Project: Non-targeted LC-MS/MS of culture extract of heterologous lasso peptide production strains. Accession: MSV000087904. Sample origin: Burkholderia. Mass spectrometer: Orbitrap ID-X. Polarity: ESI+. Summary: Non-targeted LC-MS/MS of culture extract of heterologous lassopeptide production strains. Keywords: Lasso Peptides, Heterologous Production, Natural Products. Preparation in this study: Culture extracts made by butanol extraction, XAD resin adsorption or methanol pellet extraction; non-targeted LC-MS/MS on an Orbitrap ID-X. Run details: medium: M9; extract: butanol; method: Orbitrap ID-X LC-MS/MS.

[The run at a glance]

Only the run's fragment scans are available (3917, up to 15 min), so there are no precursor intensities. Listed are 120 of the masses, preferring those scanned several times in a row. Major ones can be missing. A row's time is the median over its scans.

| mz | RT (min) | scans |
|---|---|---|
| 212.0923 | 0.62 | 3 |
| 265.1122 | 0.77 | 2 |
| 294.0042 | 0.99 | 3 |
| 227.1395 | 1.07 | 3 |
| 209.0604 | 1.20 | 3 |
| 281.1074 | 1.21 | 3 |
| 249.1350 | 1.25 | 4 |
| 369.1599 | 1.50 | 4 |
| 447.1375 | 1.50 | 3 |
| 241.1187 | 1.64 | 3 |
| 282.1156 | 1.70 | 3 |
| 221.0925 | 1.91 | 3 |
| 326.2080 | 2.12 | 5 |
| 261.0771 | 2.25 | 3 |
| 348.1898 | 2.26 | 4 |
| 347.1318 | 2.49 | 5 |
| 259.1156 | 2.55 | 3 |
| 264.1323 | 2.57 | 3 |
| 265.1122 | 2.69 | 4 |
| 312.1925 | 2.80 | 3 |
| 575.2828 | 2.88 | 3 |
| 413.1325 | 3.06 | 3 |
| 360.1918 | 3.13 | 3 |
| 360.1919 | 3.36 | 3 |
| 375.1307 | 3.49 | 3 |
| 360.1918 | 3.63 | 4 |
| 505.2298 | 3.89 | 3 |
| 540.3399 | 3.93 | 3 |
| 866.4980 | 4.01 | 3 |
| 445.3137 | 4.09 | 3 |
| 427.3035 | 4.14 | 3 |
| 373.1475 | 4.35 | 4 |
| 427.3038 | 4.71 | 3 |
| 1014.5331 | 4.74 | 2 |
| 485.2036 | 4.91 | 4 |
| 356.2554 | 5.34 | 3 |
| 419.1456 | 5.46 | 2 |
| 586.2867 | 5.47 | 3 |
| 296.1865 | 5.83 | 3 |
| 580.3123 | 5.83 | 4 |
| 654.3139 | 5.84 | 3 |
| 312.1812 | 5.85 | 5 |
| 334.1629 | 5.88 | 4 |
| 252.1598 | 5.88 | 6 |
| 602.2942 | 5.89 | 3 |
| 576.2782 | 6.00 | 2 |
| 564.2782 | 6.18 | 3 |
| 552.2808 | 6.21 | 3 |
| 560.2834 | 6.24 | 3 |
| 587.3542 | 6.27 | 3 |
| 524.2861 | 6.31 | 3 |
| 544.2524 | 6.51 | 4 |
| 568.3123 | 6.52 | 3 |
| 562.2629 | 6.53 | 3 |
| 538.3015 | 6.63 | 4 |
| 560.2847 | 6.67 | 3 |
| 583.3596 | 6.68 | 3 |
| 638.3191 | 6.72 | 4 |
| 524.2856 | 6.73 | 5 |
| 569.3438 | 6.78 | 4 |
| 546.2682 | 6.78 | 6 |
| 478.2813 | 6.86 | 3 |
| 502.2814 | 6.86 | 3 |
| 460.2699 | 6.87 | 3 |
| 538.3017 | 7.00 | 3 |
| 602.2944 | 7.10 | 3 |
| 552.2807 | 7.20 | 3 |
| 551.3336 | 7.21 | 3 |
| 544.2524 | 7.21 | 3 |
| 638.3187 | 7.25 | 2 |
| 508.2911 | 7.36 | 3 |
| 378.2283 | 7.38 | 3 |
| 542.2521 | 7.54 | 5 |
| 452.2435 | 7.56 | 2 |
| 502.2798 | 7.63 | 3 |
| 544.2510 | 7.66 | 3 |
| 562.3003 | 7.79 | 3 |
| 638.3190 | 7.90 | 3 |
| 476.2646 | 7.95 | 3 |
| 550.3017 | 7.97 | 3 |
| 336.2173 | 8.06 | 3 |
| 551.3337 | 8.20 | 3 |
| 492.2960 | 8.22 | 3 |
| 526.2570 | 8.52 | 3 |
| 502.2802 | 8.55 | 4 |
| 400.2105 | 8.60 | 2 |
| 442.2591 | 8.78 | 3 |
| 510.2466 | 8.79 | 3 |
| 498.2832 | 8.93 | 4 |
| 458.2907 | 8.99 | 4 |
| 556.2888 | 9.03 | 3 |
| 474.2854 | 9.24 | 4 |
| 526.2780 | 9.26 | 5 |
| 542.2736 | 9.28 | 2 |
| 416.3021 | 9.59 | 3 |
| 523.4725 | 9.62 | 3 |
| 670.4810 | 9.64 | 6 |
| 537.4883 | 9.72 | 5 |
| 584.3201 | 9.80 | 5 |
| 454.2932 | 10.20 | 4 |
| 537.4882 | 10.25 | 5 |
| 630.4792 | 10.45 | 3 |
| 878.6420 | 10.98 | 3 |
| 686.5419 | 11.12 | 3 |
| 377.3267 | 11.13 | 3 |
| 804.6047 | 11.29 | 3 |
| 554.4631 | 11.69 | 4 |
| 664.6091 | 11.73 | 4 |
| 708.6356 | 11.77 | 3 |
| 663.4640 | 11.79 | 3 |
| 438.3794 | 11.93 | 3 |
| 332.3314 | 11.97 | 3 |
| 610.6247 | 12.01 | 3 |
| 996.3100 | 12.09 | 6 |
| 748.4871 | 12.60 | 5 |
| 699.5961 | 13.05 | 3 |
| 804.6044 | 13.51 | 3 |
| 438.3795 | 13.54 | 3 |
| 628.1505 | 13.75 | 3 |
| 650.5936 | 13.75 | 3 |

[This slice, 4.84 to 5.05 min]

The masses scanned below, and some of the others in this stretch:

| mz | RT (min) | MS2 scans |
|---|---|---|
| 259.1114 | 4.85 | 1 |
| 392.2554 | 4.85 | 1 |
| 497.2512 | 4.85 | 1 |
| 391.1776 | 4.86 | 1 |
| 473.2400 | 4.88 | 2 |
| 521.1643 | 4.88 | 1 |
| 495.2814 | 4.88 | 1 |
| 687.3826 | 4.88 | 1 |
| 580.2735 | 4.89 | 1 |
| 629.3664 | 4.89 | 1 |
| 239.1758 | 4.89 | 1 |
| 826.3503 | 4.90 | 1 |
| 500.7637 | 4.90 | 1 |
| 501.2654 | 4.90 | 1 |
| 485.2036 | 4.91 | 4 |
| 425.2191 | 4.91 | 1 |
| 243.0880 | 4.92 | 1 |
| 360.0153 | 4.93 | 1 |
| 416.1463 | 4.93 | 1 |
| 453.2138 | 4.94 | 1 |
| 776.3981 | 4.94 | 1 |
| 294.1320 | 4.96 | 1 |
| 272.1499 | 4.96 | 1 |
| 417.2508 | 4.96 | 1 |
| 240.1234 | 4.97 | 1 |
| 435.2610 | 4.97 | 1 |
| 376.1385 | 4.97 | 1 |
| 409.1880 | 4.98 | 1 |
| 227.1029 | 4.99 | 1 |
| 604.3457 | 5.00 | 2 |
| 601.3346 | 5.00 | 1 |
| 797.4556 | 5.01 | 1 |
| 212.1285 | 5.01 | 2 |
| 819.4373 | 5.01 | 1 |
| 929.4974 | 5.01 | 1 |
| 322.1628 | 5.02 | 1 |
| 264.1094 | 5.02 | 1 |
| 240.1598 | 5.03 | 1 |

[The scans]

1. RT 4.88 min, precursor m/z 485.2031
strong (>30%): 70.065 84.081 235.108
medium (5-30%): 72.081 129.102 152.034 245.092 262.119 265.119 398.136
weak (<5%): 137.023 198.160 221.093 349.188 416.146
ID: Tentative composition C24H29N4O7+.
Fragment ions: 70.065 C4H8N+ | 72.081 C4H10N+ | 84.081 C5H10N+ | 129.102 C6H13N2O+ | 152.034 C7H6NO3+ | 235.108 C12H15N2O3+ | 245.092 C13H13N2O3+ | 262.119 C13H16N3O3+ | 265.119 C13H17N2O4+ | 416.146 C20H22N3O7+ loss of C4H7N

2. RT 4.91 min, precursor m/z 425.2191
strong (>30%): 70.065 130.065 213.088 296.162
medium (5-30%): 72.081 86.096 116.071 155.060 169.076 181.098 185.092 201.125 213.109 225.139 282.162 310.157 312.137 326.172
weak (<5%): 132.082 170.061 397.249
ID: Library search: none. Formula candidates: C23H29N4O4+, score 0.47. Low-mass fragments fit 130.065 C9H8N+, 116.071 C5H10NO2+, 86.096 C5H12N+, 72.081 C4H10N+, 70.065 C4H8N+. Commonly read as 130.065 (indole methylene), 86.096 (leucine or isoleucine immonium), 70.065 (proline immonium), though other structures fit.

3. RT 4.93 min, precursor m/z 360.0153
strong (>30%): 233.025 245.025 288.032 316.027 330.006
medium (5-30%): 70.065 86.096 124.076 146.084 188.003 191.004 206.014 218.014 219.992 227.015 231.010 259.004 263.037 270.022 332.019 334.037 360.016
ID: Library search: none. No confident formula. Neutral losses: CO to 332.019. Low-mass fragments fit 124.076 C7H10NO+, 86.096 C5H12N+, 70.065 C4H8N+.

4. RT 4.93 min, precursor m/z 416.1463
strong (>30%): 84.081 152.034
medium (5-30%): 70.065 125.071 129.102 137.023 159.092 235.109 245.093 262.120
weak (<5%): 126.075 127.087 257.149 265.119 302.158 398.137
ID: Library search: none. Formula candidates: C15H27N3NaO7S+, score 0.32. Low-mass fragments fit 159.092 C10H11N2+, 129.102 C6H13N2O+, 125.071 C6H9N2O+, 84.081 C5H10N+, 70.065 C4H8N+. Commonly read as 84.081 (lysine or pipecolate immonium), though other structures fit.

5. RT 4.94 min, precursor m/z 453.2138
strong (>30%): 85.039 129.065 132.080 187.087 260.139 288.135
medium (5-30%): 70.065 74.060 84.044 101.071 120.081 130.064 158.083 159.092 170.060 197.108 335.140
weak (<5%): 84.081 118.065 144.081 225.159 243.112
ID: Tentatively CC(O)C(N)C(=O)NC(Cc1c[nH]c2ccccc12)C(=O)NC(Cc1ccccc1)C(=O)O or a related isomer (C24H28N4O5, [M+H]+). Likely class: Polypeptides.
Fragment ions: 70.065 C4H8N+ | 74.060 C3H8NO+ | 84.044 C4H6NO+ | 84.081 C5H10N+ | 85.039 C3H5N2O+ | 101.071 C4H9N2O+ | 118.065 C8H8N+ | 120.081 C8H10N+ | 129.065 C5H9N2O2+ | 130.064 C9H8N+ | 132.080 C9H10N+ | 144.081 C10H10N+ | 159.092 C10H11N2+ | 170.060 C11H8NO+ | 187.087 C11H11N2O+ | 197.108 C13H13N2+ | 225.159 C12H21N2O2+ | 243.112 C14H15N2O2+ | 260.139 C14H18N3O2+ loss of C10H11NO3 | 288.135 C15H18N3O3+ loss of C9H11NO2 | 335.140 C20H19N2O3+ loss of C4H10N2O2
Ranked candidates for C24H28N4O5 [M+H]+: CC(O)C(N)C(=O)NC(Cc1c[nH]c2ccccc12)C(=O)NC(Cc1ccccc1)C(=O)O (37%) | not listed (63%)

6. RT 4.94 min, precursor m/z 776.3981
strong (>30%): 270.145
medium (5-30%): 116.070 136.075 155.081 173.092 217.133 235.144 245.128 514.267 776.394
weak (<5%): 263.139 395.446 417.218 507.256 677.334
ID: Tentatively CC(C)C(N)C(=O)NC(Cc1ccc(O)cc1)C(=O)N1CCCC1C(=O)NC(Cc1ccccc1)C(=O)N1CCCC1C(=O)NCC(=O)N1CCCC1C(=O)O or a related isomer (C40H53N7O9, [M+H]+).
Fragment ions: 116.070 C5H10NO2+ | 136.075 C8H10NO+ | 155.081 C7H11N2O2+ | 173.092 C7H13N2O3+ | 217.133 C13H17N2O+ | 235.144 C13H19N2O2+ | 245.128 C14H17N2O2+ | 263.139 C14H19N2O3+ | 417.218 C26H29N2O3+ | 514.267 C26H36N5O6+ | 776.394 precursor
Ranked candidates for C40H53N7O9 [M+H]+: CC(C)C(N)C(=O)NC(Cc1ccc(O)cc1)C(=O)N1CCCC1C(=O)NC(Cc1ccccc1)C(=O)N1CCCC1C(=O)NCC(=O)N1CCCC1C(=O)O (10%) | CC(C)C(NC(=O)C(N)Cc1ccc(O)cc1)C(=O)N1CCCC1C(=O)NC(Cc1ccccc1)C(=O)N1CCCC1C(=O)NCC(=O)N1CCCC1C(=O)O (in silico) (3%) | not listed (87%)

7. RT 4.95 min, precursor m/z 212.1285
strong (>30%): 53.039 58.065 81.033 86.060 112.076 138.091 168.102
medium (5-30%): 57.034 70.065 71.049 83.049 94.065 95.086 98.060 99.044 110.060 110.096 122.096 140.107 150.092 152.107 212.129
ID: Ion C11H18NO3+, likely [M+H]+ of C11H17NO3; structure open.
Fragment ions: 53.039 C4H5+ loss of C7H13NO3 | 57.034 C3H5O+ loss of C8H13NO2 | 58.065 C3H8N+ loss of C8H10O3 | 70.065 C4H8N+ loss of C7H10O3 | 71.049 C4H7O+ loss of C7H11NO2 | 81.033 C5H5O+ loss of C6H13NO2 | 83.049 C5H7O+ loss of C6H11NO2 | 86.060 C4H8NO+ loss of C7H10O2 | 94.065 C6H8N+ loss of C5H10O3 | 95.086 C7H11+ loss of C4H7NO3 | 98.060 C5H8NO+ loss of C6H10O2 | 99.044 C5H7O2+ loss of C6H11NO | 110.060 C6H8NO+ loss of C5H10O2 | 110.096 C7H12N+ loss of C4H6O3 | 112.076 C6H10NO+ loss of C5H8O2 | 122.096 C8H12N+ loss of C3H6O3 | 138.091 C8H12NO+ loss of C3H6O2 | 140.107 C8H14NO+ loss of C3H4O2 | 150.092 C9H12NO+ loss of C2H6O2 | 152.107 C9H14NO+ loss of C2H4O2 | 168.102 C9H14NO2+ loss of C2H4O | 212.129 precursor

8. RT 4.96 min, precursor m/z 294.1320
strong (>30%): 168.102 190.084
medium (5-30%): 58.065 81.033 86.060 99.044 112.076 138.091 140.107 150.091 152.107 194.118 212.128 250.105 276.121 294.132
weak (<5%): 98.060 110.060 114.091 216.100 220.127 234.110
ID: Ion formula C13H21NNaO5+; adduct and structure open. This ion alone may not settle the call.
Fragment ions: 58.065 C3H8N+ | 81.033 C5H5O+ | 86.060 C4H8NO+ | 98.060 C5H8NO+ loss of C8H13NaO4 | 99.044 C5H7O2+ loss of C8H14NNaO3 | 112.076 C6H10NO+ loss of C7H11NaO4 | 138.091 C8H12NO+ loss of C5H9NaO4 | 140.107 C8H14NO+ loss of C5H7NaO4 | 150.091 C9H12NO+ loss of C4H9NaO4 | 152.107 C9H14NO+ loss of C4H7NaO4 | 168.102 C9H14NO2+ loss of C4H7NaO3 | 190.084 C9H13NNaO2+ loss of C4H8O3 | 194.118 C11H16NO2+ loss of C2H5NaO3 | 212.128 C11H18NO3+ loss of C2H3NaO2 | 216.100 C11H15NNaO2+ loss of C2H6O3 | 234.110 C11H17NNaO3+ loss of C2H4O2 | 250.105 C11H17NNaO4+ loss of C2H4O | 276.121 C13H19NNaO4+ loss of H2O | 294.132 precursor

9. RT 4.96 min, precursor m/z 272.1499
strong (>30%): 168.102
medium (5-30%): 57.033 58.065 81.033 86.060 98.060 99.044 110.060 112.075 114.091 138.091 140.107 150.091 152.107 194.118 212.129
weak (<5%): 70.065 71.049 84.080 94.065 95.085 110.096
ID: Ion formula C13H22NO5+; adduct and structure open.
Fragment ions: 57.033 C3H5O+ | 58.065 C3H8N+ | 81.033 C5H5O+ loss of C8H17NO4 | 86.060 C4H8NO+ loss of C9H14O4 | 98.060 C5H8NO+ loss of C8H14O4 | 99.044 C5H7O2+ loss of C8H15NO3 | 110.060 C6H8NO+ loss of C7H14O4 | 110.096 C7H12N+ loss of C6H10O5 | 112.075 C6H10NO+ loss of C7H12O4 | 114.091 C6H12NO+ loss of C7H10O4 | 138.091 C8H12NO+ loss of C5H10O4 | 140.107 C8H14NO+ loss of C5H8O4 | 150.091 C9H12NO+ loss of C4H10O4 | 152.107 C9H14NO+ loss of C4H8O4 | 168.102 C9H14NO2+ loss of C4H8O3 | 194.118 C11H16NO2+ loss of C2H6O3 | 212.129 C11H18NO3+ loss of C2H4O2

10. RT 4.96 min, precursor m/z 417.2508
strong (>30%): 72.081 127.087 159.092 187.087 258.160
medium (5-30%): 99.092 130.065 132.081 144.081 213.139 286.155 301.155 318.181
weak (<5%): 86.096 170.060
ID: Ion C22H33N4O4+, likely [M+H]+ of C22H32N4O4; structure open.
Fragment ions: 72.081 C4H10N+ | 99.092 C5H11N2+ | 127.087 C6H11N2O+ | 130.065 C9H8N+ | 132.081 C9H10N+ | 144.081 C10H10N+ | 159.092 C10H11N2+ | 170.060 C11H8NO+ | 187.087 C11H11N2O+ | 213.139 C14H17N2+ | 258.160 C15H20N3O+ loss of C7H13NO3 | 286.155 C16H20N3O2+ loss of C6H13NO2 | 301.155 C17H21N2O3+ loss of C5H12N2O | 318.181 C17H24N3O3+ loss of C5H9NO
Ranked candidates for C22H32N4O4 [M+H]+: CC(C)CC(NC(=O)C(Cc1c[nH]c2ccccc12)NC(=O)C(N)C(C)C)C(=O)O (8%) | CCC(C)C(NC(=O)C(Cc1c[nH]c2ccccc12)NC(=O)C(N)C(C)C)C(=O)O (5%) | not listed (87%)

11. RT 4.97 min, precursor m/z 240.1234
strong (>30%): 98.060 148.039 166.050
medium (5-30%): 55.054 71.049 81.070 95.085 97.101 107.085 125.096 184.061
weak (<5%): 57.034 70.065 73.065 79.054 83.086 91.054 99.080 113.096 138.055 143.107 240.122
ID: Ion C12H18NO4+, likely [M+H]+ of C12H17NO4; structure open.
Fragment ions: 55.054 C4H7+ loss of C8H11NO4 | 71.049 C4H7O+ loss of C8H11NO3 | 81.070 C6H9+ loss of C6H9NO4 | 95.085 C7H11+ loss of C5H7NO4 | 97.101 C7H13+ loss of C5H5NO4 | 98.060 C5H8NO+ loss of C7H10O3 | 107.085 C8H11+ loss of C4H7NO4 | 125.096 C8H13O+ loss of C4H5NO3 | 138.055 C7H8NO2+ loss of C5H10O2 | 166.050 C8H8NO3+ loss of C4H10O | 184.061 C8H10NO4+ loss of C4H8 | 240.122 precursor

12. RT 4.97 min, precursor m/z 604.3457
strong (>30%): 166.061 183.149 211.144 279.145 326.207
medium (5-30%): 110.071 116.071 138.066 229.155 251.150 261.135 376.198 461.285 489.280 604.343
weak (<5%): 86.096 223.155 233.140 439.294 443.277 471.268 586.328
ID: Ion C29H46N7O7+, likely [M+H]+ of C29H45N7O7; structure open.
Fragment ions: 86.096 C5H12N+ | 110.071 C5H8N3+ | 116.071 C5H10NO2+ | 138.066 C6H8N3O+ | 166.061 C7H8N3O2+ | 183.149 C10H19N2O+ | 211.144 C11H19N2O2+ | 229.155 C11H21N2O3+ | 251.150 C12H19N4O2+ | 261.135 C13H17N4O2+ | 279.145 C13H19N4O3+ | 376.198 C18H26N5O4+ | 461.285 C23H37N6O4+ loss of C6H9NO3 | 489.280 C24H37N6O5+ loss of C5H9NO2 | 604.343 precursor

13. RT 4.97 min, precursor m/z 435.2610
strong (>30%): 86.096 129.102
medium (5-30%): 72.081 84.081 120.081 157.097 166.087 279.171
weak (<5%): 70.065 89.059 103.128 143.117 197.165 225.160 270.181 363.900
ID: Ion C22H35N4O5+, likely [M+H]+ of C22H34N4O5; structure open.
Fragment ions: 72.081 C4H10N+ | 84.081 C5H10N+ | 86.096 C5H12N+ | 120.081 C8H10N+ | 129.102 C6H13N2O+ | 157.097 C7H13N2O2+ | 166.087 C9H12NO2+ | 225.160 C12H21N2O2+ | 279.171 C15H23N2O3+ loss of C7H12N2O2
Ranked candidates for C22H34N4O5 [M+H]+: CC(C)CC(NC(=O)CNC(=O)C(N)C(C)C)C(=O)NC(Cc1ccccc1)C(=O)O (in silico) (14%) | not listed (86%)

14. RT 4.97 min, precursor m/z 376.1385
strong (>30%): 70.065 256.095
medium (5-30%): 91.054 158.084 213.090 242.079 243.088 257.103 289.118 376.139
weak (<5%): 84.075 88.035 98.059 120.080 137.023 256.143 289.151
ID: Tentative composition C18H17F3N5O+.
Fragment ions: 70.065 C4H8N+ | 91.054 C7H7+ | 158.084 C5H9FN5+ | 213.090 C12H11N3O+• | 242.079 C12H11F3NO+ loss of C6H6N4 | 243.088 C12H12F3NO+• | 256.095 C13H13F3NO+ loss of C5H4N4 | 257.103 C13H14F3NO+• | 376.139 precursor

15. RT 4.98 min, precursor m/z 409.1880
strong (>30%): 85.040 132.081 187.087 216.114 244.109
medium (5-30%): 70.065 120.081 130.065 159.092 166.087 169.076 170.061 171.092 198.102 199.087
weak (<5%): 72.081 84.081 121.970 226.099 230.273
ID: Ion formula C22H25N4O4+; adduct and structure open. Likely class: Carboxylic acids and derivatives.
Fragment ions: 70.065 C4H8N+ | 72.081 C4H10N+ | 85.040 C3H5N2O+ | 120.081 C8H10N+ | 130.065 C9H8N+ | 132.081 C9H10N+ | 159.092 C10H11N2+ | 166.087 C9H12NO2+ | 169.076 C11H9N2+ | 170.061 C11H8NO+ | 171.092 C11H11N2+ | 187.087 C11H11N2O+ | 198.102 C12H12N3+ | 199.087 C12H11N2O+ | 216.114 C12H14N3O+ loss of C10H11NO3 | 244.109 C13H14N3O2+ loss of C9H11NO2

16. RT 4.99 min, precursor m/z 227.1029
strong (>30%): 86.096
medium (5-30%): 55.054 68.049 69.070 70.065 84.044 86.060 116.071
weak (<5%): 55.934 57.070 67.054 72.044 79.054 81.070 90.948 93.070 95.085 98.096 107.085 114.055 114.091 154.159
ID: Ion C10H15N2O4+, likely [M+H]+ of C10H14N2O4; structure open. Likely class: Carboxylic acids and derivatives.
Fragment ions: 55.054 C4H7+ loss of C6H8N2O4 | 67.054 C5H7+ loss of C5H8N2O4 | 68.049 C4H6N+ loss of C6H9NO4 | 69.070 C5H9+ loss of C5H6N2O4 | 70.065 C4H8N+ loss of C6H7NO4 | 81.070 C6H9+ loss of C4H6N2O4 | 84.044 C4H6NO+ loss of C6H9NO3 | 86.060 C4H8NO+ loss of C6H7NO3 | 86.096 C5H12N+ loss of C5H3NO4 | 95.085 C7H11+ loss of C3H4N2O4 | 114.055 C5H8NO2+ loss of C5H7NO2 | 114.091 C6H12NO+ loss of C4H3NO3 | 116.071 C5H10NO2+ loss of C5H5NO2

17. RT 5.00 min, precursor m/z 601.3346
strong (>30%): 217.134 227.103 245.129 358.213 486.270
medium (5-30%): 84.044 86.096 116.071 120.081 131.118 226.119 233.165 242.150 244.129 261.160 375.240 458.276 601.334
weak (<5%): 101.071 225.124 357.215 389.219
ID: Ion C30H45N6O7+, likely [M+H]+ of C30H44N6O7; structure open. Likely class: Polypeptides.
Fragment ions: 84.044 C4H6NO+ | 86.096 C5H12N+ | 101.071 C4H9N2O+ | 116.071 C5H10NO2+ | 120.081 C8H10N+ | 131.118 C6H15N2O+ | 217.134 C13H17N2O+ | 225.124 C11H17N2O3+ | 226.119 C10H16N3O3+ | 233.165 C14H21N2O+ | 242.150 C11H20N3O3+ | 244.129 C10H18N3O4+ | 245.129 C14H17N2O2+ | 261.160 C15H21N2O2+ | 358.213 C20H28N3O3+ | 375.240 C20H31N4O3+ | 458.276 C24H36N5O4+ loss of C6H9NO3 | 486.270 C25H36N5O5+ loss of C5H9NO2 | 601.334 precursor

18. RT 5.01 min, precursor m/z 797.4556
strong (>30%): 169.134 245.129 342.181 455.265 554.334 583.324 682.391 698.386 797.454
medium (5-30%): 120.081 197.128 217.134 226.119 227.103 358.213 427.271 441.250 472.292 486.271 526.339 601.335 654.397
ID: Ion C40H61N8O9+, likely [M+H]+ of C40H60N8O9; structure open.
Fragment ions: 120.081 C8H10N+ | 169.134 C9H17N2O+ | 197.128 C10H17N2O2+ | 217.134 C13H17N2O+ | 226.119 C10H16N3O3+ | 245.129 C14H17N2O2+ | 342.181 C19H24N3O3+ | 358.213 C20H28N3O3+ | 427.271 C24H35N4O3+ | 682.391 C35H52N7O7+ loss of C5H9NO2 | 698.386 C35H52N7O8+ loss of C5H9NO | 797.454 precursor
Ranked candidates for C40H60N8O9 [M+H]+: CC(C)CC(NC(=O)C(Cc1ccccc1)NC(=O)C1CCCN1C(=O)C1CCCN1C(=O)C(N)C(C)C)C(=O)NC(CCC(N)=O)C(=O)N1CCCC1C(=O)O (12%) | not listed (88%)

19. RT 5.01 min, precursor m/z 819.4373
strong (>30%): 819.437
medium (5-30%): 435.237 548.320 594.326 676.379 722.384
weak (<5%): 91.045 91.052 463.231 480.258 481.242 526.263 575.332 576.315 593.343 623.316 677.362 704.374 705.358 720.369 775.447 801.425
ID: Comes out with scan 18, and together they fit one molecule, C40H60N8O9, as [M+H]+ there and [M+Na]+ here. The ion is then C40H60N8NaO9+.
Fragment ions: 775.447 C39H60N8NaO7+ loss of CO2 | 801.425 C40H58N8NaO8+ loss of H2O | 819.437 precursor

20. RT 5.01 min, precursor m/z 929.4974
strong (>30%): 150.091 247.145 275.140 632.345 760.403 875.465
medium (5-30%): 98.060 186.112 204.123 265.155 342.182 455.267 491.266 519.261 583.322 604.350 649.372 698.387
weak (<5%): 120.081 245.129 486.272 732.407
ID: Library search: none. No confident formula. Neutral losses: 3 H2O to 875.465. Low-mass fragments fit 150.091 C9H12NO+, 98.060 C5H8NO+.

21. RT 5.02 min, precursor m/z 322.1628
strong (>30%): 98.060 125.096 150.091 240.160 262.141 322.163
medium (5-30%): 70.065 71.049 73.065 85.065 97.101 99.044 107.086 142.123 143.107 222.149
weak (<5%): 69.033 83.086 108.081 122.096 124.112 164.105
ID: Tentative composition C15H25NNaO5+. This ion alone may not settle the call.
Fragment ions: 69.033 C4H5O+ | 70.065 C4H8N+ | 71.049 C4H7O+ | 73.065 C4H9O+ | 83.086 C6H11+ | 85.065 C5H9O+ | 97.101 C7H13+ | 98.060 C5H8NO+ | 99.044 C5H7O2+ | 107.086 C8H11+ | 108.081 C7H10N+ | 125.096 C8H13O+ loss of C7H12NNaO4 | 142.123 C8H16NO+ loss of C7H9NaO4 | 143.107 C8H15O2+ loss of C7H10NNaO3 | 150.091 C9H12NO+ loss of C6H13NaO4 | 164.105 C8H15NNaO+ loss of C7H10O4 | 222.149 C13H20NO2+ loss of C2H5NaO3 | 240.160 C13H22NO3+ loss of C2H3NaO2 | 262.141 C13H21NNaO3+ loss of C2H4O2 | 322.163 precursor

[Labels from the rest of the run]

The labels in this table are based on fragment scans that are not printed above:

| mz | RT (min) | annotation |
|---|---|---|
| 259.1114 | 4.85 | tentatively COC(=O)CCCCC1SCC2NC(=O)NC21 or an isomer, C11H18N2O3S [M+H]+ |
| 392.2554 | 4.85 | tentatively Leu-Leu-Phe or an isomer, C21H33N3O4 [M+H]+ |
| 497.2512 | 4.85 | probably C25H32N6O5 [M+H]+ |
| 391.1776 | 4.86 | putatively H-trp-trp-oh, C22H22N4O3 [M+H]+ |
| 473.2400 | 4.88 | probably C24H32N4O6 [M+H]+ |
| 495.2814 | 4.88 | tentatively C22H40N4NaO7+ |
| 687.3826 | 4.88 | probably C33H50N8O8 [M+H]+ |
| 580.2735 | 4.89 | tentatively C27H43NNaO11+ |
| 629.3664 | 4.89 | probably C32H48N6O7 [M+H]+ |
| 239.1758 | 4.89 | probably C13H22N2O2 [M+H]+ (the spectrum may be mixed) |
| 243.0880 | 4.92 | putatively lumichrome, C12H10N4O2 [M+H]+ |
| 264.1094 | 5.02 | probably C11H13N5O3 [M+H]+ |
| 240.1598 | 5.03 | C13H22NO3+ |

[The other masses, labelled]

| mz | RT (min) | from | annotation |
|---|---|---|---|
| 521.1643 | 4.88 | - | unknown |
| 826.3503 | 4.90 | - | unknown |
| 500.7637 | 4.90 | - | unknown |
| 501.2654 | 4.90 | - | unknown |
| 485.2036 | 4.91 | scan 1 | tentatively C24H29N4O7+ |
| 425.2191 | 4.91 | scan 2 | unknown |
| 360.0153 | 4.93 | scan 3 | unknown |
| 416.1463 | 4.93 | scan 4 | unknown |
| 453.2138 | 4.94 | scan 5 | tentatively CC(O)C(N)C(=O)NC(Cc1c[nH]c2ccccc12)C(=O)NC(Cc1ccccc1)C(=O)O or an isomer, C24H28N4O5 [M+H]+ |
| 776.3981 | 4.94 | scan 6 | tentatively CC(C)C(N)C(=O)NC(Cc1ccc(O)cc1)C(=O)N1CCCC1C(=O)NC(Cc1ccccc1)C(=O)N1CCCC1C(=O)NCC(=O)N1CCCC1C(=O)O or an isomer, C40H53N7O9 [M+H]+ |
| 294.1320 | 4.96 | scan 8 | probably C13H21NNaO5+ |
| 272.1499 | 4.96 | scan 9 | C13H22NO5+ |
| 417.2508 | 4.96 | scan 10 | probably C22H32N4O4 [M+H]+ |
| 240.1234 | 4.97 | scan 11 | probably C12H17NO4 [M+H]+ |
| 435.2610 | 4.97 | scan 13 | probably C22H34N4O5 [M+H]+ |
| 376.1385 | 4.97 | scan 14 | tentatively C18H17F3N5O+ |
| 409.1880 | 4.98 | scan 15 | C22H25N4O4+ |
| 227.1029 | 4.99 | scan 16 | probably C10H14N2O4 [M+H]+ |
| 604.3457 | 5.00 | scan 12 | probably C29H45N7O7 [M+H]+ |
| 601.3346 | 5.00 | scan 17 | probably C30H44N6O7 [M+H]+ |
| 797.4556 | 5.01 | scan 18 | probably C40H60N8O9 [M+H]+ |
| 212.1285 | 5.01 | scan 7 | probably C11H17NO3 [M+H]+ |
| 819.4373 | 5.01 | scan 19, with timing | probably [M+Na]+ of the molecule that gives 797.4556 (C40H60N8O9) |
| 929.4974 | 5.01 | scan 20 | unknown |
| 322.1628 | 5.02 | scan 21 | tentatively C15H25NNaO5+ |

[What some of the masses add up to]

- At 5.01 min, 2 masses probably come from one molecule, C40H60N8O9: 797.4556 [M+H]+ and 819.4373 [M+Na]+.